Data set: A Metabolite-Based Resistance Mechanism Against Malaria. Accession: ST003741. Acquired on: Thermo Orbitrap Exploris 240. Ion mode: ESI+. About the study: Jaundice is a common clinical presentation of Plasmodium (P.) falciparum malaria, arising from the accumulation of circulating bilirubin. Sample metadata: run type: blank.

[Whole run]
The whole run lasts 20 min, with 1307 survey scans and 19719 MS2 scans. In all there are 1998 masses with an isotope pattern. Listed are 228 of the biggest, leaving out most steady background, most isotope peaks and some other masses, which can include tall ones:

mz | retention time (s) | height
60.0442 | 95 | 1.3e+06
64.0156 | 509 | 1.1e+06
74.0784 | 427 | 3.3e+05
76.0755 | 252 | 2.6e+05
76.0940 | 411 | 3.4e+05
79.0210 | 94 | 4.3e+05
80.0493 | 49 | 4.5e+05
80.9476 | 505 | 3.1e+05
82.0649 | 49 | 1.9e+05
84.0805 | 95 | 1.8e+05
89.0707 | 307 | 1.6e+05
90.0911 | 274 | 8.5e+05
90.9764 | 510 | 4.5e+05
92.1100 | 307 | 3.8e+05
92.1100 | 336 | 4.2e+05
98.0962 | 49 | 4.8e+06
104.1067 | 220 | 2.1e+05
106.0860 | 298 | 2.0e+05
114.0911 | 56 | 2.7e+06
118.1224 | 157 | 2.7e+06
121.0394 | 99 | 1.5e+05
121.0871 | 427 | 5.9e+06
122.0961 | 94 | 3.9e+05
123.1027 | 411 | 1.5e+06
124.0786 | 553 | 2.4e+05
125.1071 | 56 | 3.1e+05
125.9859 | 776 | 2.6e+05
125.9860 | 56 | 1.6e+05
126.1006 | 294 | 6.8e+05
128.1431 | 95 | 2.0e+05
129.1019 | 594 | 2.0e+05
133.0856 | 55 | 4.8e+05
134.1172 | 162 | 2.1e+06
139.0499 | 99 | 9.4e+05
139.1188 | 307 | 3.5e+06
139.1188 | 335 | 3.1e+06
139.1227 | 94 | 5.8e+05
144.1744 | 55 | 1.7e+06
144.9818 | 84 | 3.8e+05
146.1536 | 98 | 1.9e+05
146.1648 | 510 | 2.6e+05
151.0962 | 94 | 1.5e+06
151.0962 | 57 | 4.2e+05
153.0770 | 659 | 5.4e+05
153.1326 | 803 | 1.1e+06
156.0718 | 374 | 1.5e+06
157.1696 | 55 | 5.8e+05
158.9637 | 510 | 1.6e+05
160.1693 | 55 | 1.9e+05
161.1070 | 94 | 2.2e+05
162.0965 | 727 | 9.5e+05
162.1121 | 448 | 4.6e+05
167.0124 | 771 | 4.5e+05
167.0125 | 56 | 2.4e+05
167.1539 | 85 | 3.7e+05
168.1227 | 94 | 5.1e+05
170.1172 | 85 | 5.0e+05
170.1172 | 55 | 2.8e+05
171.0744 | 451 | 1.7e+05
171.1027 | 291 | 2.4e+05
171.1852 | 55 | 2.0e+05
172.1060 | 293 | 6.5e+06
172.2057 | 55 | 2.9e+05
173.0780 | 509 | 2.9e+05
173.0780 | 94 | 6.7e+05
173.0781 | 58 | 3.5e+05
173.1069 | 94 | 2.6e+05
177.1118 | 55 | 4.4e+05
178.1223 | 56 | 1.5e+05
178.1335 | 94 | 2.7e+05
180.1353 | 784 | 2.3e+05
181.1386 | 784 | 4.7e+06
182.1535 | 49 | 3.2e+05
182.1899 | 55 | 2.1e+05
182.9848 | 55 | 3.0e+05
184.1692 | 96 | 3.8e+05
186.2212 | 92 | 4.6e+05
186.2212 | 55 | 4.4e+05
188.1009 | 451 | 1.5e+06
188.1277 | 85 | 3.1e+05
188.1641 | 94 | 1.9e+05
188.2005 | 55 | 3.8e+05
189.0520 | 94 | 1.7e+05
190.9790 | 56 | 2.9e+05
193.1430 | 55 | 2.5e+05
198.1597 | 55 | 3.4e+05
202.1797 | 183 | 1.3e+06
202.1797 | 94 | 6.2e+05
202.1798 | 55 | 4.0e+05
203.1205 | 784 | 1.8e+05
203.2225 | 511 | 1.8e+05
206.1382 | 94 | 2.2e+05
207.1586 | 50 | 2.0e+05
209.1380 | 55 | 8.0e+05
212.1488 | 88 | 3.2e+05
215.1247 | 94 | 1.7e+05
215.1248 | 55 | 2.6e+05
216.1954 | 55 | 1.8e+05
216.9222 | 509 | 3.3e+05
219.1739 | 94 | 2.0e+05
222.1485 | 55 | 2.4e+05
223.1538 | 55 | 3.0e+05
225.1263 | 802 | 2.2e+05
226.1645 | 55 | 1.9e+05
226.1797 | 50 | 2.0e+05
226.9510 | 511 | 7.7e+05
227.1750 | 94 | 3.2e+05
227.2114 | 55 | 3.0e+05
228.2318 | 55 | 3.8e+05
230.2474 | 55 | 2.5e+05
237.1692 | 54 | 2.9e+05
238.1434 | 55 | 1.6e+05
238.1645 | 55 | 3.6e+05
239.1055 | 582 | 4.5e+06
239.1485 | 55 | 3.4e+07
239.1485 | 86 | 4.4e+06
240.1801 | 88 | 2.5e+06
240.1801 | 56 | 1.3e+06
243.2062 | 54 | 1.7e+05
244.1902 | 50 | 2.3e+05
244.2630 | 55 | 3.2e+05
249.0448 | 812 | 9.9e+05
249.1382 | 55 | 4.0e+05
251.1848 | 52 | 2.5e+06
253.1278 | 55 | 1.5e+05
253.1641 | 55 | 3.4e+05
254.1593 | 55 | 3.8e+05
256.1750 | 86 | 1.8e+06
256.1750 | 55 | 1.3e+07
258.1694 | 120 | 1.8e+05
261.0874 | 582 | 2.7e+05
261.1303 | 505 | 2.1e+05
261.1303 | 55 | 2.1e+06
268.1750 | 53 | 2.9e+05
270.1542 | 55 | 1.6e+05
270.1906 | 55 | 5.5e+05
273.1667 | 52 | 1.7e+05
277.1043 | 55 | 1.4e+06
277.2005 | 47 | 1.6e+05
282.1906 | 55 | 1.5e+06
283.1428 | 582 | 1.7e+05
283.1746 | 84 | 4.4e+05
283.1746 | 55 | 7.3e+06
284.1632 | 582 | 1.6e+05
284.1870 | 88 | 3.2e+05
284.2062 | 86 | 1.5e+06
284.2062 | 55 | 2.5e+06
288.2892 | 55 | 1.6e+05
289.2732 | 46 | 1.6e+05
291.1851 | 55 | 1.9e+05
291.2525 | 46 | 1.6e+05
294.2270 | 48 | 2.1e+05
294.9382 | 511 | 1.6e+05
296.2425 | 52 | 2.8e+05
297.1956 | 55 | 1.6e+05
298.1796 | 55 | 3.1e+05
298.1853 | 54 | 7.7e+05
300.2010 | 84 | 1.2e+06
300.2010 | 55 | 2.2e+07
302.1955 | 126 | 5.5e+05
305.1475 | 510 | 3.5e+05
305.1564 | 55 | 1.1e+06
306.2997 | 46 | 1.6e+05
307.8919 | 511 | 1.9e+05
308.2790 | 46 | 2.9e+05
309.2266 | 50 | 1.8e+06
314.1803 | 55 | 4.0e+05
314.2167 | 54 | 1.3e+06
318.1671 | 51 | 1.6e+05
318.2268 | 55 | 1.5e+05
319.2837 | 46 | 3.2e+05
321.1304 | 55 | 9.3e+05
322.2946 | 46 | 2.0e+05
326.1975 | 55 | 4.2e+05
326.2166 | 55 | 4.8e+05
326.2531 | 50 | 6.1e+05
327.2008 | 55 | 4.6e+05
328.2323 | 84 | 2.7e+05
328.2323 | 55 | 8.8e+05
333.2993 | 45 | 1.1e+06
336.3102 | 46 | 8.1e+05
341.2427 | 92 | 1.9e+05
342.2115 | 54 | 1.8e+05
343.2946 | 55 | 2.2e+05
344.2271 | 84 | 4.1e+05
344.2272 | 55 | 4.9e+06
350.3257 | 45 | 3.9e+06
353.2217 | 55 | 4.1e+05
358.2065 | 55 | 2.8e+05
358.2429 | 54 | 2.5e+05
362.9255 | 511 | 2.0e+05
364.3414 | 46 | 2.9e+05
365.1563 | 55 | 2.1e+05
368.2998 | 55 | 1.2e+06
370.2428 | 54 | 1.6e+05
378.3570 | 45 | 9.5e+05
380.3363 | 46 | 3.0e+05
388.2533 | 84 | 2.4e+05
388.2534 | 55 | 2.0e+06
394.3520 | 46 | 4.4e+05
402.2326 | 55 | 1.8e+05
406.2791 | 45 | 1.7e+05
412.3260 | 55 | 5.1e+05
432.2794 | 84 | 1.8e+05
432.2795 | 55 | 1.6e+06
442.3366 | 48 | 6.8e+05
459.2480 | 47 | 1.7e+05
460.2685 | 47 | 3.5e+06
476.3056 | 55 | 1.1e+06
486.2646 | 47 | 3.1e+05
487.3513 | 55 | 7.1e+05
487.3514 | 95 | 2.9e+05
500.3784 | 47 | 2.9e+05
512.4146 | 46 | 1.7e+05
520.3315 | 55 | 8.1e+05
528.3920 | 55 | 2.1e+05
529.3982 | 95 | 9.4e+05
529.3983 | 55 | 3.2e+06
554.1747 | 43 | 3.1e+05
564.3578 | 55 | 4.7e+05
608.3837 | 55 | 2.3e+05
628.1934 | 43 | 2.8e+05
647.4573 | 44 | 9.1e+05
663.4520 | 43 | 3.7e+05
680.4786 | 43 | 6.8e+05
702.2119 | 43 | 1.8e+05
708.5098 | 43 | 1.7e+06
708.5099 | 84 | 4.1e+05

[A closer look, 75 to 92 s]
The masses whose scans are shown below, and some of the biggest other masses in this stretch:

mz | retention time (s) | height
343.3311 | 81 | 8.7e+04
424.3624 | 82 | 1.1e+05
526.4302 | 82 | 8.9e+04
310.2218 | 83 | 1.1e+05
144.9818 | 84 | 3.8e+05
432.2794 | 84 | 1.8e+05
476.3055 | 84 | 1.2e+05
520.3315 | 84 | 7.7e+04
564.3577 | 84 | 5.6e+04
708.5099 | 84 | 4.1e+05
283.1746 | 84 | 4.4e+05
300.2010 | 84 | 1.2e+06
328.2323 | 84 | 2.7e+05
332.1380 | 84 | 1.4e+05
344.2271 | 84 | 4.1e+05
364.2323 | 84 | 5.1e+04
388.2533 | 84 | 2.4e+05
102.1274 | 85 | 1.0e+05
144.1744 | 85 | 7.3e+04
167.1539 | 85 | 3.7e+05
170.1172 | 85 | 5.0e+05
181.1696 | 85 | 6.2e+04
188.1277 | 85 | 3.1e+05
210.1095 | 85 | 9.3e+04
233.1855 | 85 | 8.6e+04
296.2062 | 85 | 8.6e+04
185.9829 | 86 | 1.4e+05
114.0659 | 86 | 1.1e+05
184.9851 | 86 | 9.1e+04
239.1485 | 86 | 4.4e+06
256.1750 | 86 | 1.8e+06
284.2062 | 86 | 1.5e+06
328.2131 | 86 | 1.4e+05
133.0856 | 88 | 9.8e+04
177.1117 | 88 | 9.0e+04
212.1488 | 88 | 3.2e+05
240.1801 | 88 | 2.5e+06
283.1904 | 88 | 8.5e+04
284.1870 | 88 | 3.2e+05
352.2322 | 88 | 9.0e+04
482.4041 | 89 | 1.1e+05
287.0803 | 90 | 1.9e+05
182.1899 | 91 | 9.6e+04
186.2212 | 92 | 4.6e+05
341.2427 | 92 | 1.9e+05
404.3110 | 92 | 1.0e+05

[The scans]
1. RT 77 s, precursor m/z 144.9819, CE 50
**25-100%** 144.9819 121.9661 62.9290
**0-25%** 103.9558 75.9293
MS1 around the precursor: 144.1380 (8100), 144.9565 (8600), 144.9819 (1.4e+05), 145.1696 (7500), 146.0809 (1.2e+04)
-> Likely inorganic or metal-containing ion. (p = 0.80)

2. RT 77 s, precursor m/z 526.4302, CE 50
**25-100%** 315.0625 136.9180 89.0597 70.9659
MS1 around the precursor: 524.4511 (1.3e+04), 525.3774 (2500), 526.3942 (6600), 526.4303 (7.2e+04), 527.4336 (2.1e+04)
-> Ion formula probably C27H60NO8+. This scan alone may not settle the call. Much of the strong signal is not assigned to this ion.

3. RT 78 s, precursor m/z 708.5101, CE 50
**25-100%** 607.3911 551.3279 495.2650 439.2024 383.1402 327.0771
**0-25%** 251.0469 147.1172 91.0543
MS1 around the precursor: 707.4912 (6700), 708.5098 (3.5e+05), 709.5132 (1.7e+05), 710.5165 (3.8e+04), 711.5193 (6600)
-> Ranked ion formulas (unconfirmed): C44H71NO4P+, score 0.31.

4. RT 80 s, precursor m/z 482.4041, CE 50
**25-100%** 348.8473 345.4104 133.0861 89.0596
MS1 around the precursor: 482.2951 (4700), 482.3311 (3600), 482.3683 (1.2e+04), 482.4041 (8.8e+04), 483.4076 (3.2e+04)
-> C25H56NO7+; most likely C25H52O7 as [M+NH4]+. No structure assigned. This scan alone may not settle the call. (p = 0.83).
Possible structures for C25H52O7 [M+NH4]+ (probability):
- CCCCCCCCCCCCCOCCOCCOCCOCCOCCOCCO (23%)
- CC(C)CCCCCCCCCCOCCOCCOCCOCCOCCOCCO (4%)
- none of these (73%)

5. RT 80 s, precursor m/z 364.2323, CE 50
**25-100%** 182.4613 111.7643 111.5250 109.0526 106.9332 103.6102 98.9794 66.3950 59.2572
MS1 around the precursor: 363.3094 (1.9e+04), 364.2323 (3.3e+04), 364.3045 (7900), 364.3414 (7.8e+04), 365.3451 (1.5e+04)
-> The ion is C17H34NO7+. Another ion of the same compound would help confirm this. Much of the strong signal is not assigned to this ion. The spectrum may be mixed.

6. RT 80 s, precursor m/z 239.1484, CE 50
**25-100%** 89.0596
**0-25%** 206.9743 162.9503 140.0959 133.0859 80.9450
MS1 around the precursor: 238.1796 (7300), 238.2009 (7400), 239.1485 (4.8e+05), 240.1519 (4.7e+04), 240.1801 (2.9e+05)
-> [M+H]+ of C10H22O6, probably pentaethylene glycol, OCCOCCOCCOCCOCCO. (p = 0.88).
Possible structures for C10H22O6 [M+H]+ (probability):
- pentaethylene glycol, OCCOCCOCCOCCOCCO (88%)
- none of these (12%)
Fragment ions:
- 89.0596 C4H9O2+ (*CCOCCO)
- 133.0859 C6H13O3+ (*CCOCCOCCO)

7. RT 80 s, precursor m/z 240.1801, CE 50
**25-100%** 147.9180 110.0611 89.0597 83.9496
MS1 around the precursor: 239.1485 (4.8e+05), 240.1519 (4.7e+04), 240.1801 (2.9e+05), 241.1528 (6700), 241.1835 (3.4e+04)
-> Ion formula probably C10H26NO5+. This scan alone may not settle the call.

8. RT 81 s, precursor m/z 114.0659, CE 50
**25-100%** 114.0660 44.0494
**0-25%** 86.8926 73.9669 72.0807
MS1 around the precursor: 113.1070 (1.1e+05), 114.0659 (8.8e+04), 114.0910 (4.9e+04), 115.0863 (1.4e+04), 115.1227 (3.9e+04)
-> Ion formula probably C4H8N3O+. (p = 0.89).
Possible structures for C4H7N3O [M+H]+ (probability):
- Creatinine, CN1CC(=O)NC1=N (26%)
- none of these (74%)
Fragment ions:
- 44.0494 C2H6N+ (C2H2N2O lost)
- 114.0660 C4H8N3O+ (precursor)

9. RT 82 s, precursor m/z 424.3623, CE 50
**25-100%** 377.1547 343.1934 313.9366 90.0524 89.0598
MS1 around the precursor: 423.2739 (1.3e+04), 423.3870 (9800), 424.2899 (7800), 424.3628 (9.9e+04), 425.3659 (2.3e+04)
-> Ion formula probably C22H50NO6+. This scan alone may not settle the call. Much of the strong signal is not assigned to this ion.

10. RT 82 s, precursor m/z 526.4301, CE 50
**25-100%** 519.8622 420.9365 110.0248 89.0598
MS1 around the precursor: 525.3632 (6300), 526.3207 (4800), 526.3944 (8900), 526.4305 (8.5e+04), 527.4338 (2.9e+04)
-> Ion formula probably C27H60NO8+. This scan alone may not settle the call. (p = 0.70)

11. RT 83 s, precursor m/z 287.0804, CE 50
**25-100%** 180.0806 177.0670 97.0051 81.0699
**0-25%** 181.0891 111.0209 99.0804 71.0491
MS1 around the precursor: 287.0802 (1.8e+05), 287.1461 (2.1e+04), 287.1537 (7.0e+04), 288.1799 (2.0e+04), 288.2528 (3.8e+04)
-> C9H21O6P2+; most likely C9H20O6P2 as [M+H]+. No structure assigned. (p = 0.70).
Possible structures for C9H20O6P2 [M+H]+ (probability):
- CCC1(COP(C)(=O)OC)COP(C)(=O)OC1 (38%)
- none of these (62%)
Fragment ions:
- 71.0491 C4H7O+
- 81.0699 C6H9+
- 97.0051 CH6O3P+
- 99.0804 C6H11O+
- 111.0209 C2H8O3P+
- 177.0670 C7H14O3P+

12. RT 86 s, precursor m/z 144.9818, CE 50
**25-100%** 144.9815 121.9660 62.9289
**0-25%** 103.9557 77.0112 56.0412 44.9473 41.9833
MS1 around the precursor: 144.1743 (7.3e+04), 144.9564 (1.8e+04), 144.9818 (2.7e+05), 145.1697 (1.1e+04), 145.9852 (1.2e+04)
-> Likely inorganic or metal-containing ion. This scan alone may not settle the call. (p = 0.78)

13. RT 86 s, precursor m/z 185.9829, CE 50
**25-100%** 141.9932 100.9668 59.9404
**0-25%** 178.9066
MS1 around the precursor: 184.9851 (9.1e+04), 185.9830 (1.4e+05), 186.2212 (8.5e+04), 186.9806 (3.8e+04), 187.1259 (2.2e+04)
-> Likely inorganic or metal-containing ion. This scan alone may not settle the call. (p = 0.78)

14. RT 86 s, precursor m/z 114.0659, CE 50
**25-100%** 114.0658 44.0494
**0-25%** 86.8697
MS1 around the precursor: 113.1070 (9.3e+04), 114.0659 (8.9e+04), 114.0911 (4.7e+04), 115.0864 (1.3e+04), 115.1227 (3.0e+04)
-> C4H8N3O+; most likely C4H7N3O as [M+H]+. No structure assigned. This scan alone may not settle the call. (p = 0.79).
Fragment ions:
- 44.0494 C2H6N+ (C2H2N2O lost)
- 114.0658 C4H8N3O+ (precursor)

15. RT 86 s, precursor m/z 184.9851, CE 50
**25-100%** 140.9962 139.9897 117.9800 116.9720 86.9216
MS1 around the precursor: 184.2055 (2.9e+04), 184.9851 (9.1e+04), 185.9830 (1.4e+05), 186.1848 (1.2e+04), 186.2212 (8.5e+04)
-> Likely inorganic or metal-containing ion. (p = 0.65)

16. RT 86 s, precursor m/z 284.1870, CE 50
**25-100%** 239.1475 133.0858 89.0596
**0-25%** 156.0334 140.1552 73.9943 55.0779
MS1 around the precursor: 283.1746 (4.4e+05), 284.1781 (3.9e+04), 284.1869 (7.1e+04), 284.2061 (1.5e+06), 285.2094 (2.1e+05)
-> Unassigned. The spectrum may be mixed.

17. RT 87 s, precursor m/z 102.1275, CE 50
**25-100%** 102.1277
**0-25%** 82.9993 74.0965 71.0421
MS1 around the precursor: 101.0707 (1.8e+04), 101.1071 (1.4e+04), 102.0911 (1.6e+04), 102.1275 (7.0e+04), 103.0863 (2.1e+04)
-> C6H16N+; most likely C6H15N as [M+H]+. No structure assigned.

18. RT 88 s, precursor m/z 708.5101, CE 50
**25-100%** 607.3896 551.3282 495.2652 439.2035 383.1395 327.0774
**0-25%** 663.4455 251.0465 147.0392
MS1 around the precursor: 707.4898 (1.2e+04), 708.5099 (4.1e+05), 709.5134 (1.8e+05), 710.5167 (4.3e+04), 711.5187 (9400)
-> Ranked ion formulas (unconfirmed): C44H71NO4P+, score 0.36.

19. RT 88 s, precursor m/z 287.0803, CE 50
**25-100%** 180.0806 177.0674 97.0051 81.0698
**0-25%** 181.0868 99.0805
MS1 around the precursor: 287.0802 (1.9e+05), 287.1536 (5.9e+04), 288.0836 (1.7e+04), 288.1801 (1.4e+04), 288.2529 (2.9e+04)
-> C9H21O6P2+; most likely C9H20O6P2 as [M+H]+. No structure assigned. (p = 0.70).
Possible structures for C9H20O6P2 [M+H]+ (probability):
- CCC1(COP(C)(=O)OC)COP(C)(=O)OC1 (38%)
- none of these (62%)
Fragment ions:
- 81.0698 C6H9+
- 97.0051 CH6O3P+
- 99.0805 C6H11O+
- 177.0674 C7H14O3P+

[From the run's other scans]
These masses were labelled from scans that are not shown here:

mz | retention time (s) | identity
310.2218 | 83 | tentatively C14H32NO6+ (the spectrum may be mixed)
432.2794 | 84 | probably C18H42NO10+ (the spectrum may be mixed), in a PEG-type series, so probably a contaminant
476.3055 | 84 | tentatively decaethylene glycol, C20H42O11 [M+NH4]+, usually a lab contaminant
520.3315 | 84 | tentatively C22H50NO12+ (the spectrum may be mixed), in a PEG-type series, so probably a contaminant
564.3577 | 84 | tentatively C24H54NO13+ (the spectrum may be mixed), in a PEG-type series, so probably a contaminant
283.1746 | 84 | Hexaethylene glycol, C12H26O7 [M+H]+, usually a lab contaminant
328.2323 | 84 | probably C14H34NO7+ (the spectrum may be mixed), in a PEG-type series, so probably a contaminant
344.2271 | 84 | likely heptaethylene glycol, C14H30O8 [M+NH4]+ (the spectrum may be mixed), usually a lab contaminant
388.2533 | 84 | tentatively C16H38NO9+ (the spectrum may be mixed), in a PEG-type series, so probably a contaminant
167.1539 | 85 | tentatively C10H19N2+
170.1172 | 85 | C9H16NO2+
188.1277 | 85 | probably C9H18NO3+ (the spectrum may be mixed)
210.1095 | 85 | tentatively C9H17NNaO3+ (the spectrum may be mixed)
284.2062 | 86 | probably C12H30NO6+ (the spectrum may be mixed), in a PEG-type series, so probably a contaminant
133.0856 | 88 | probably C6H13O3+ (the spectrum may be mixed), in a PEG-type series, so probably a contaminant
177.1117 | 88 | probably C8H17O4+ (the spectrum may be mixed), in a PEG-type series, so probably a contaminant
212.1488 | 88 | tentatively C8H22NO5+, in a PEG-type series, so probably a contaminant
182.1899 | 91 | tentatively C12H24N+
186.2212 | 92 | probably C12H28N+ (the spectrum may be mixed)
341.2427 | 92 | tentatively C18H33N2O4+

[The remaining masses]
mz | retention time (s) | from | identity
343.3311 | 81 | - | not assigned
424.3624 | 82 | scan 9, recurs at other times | tentatively C22H50NO6+ (the spectrum may be mixed) (perhaps background, or a peak's tail)
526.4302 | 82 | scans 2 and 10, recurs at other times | tentatively C27H60NO8+ (the spectrum may be mixed) (perhaps background, or a peak's tail)
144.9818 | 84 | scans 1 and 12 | probably an inorganic or metal-containing ion
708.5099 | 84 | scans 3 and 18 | not assigned
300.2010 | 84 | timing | probably [M+NH4]+ of the molecule that gives 283.1746 (Hexaethylene glycol), usually a lab contaminant
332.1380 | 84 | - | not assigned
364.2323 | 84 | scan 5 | probably C17H34NO7+ (the spectrum may be mixed)
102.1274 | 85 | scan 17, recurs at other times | probably C6H15N [M+H]+ (perhaps background, or a peak's tail)
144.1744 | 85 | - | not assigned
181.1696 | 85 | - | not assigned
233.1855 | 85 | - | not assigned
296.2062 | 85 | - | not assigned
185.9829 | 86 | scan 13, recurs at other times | probably an inorganic or metal-containing ion (perhaps background, or a peak's tail)
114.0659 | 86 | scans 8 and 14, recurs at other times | probably C4H7N3O [M+H]+ (perhaps background, or a peak's tail)
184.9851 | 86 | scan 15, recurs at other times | probably an inorganic or metal-containing ion (perhaps background, or a peak's tail)
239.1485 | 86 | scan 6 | likely pentaethylene glycol, C10H22O6 [M+H]+, usually a lab contaminant
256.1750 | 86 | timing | probably [M+NH4]+ of the molecule that gives 239.1485 (likely pentaethylene glycol), usually a lab contaminant
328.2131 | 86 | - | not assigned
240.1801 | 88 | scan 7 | tentatively C10H26NO5+, in a PEG-type series, so probably a contaminant
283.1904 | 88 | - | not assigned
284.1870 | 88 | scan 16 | not assigned
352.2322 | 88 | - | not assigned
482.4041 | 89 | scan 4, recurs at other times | probably C25H52O7 [M+NH4]+ (perhaps background, or a peak's tail)
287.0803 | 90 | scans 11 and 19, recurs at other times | probably C9H20O6P2 [M+H]+ (perhaps background, or a peak's tail)
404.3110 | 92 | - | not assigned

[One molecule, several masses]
- At 84 s, 2 masses probably come from one molecule, Hexaethylene glycol (C12H26O7), usually a lab contaminant: 283.1746 [M+H]+ and 300.2010 [M+NH4]+.
- At 86 s, 2 masses probably come from one molecule, likely pentaethylene glycol (C10H22O6), usually a lab contaminant: 239.1485 [M+H]+ and 256.1750 [M+NH4]+.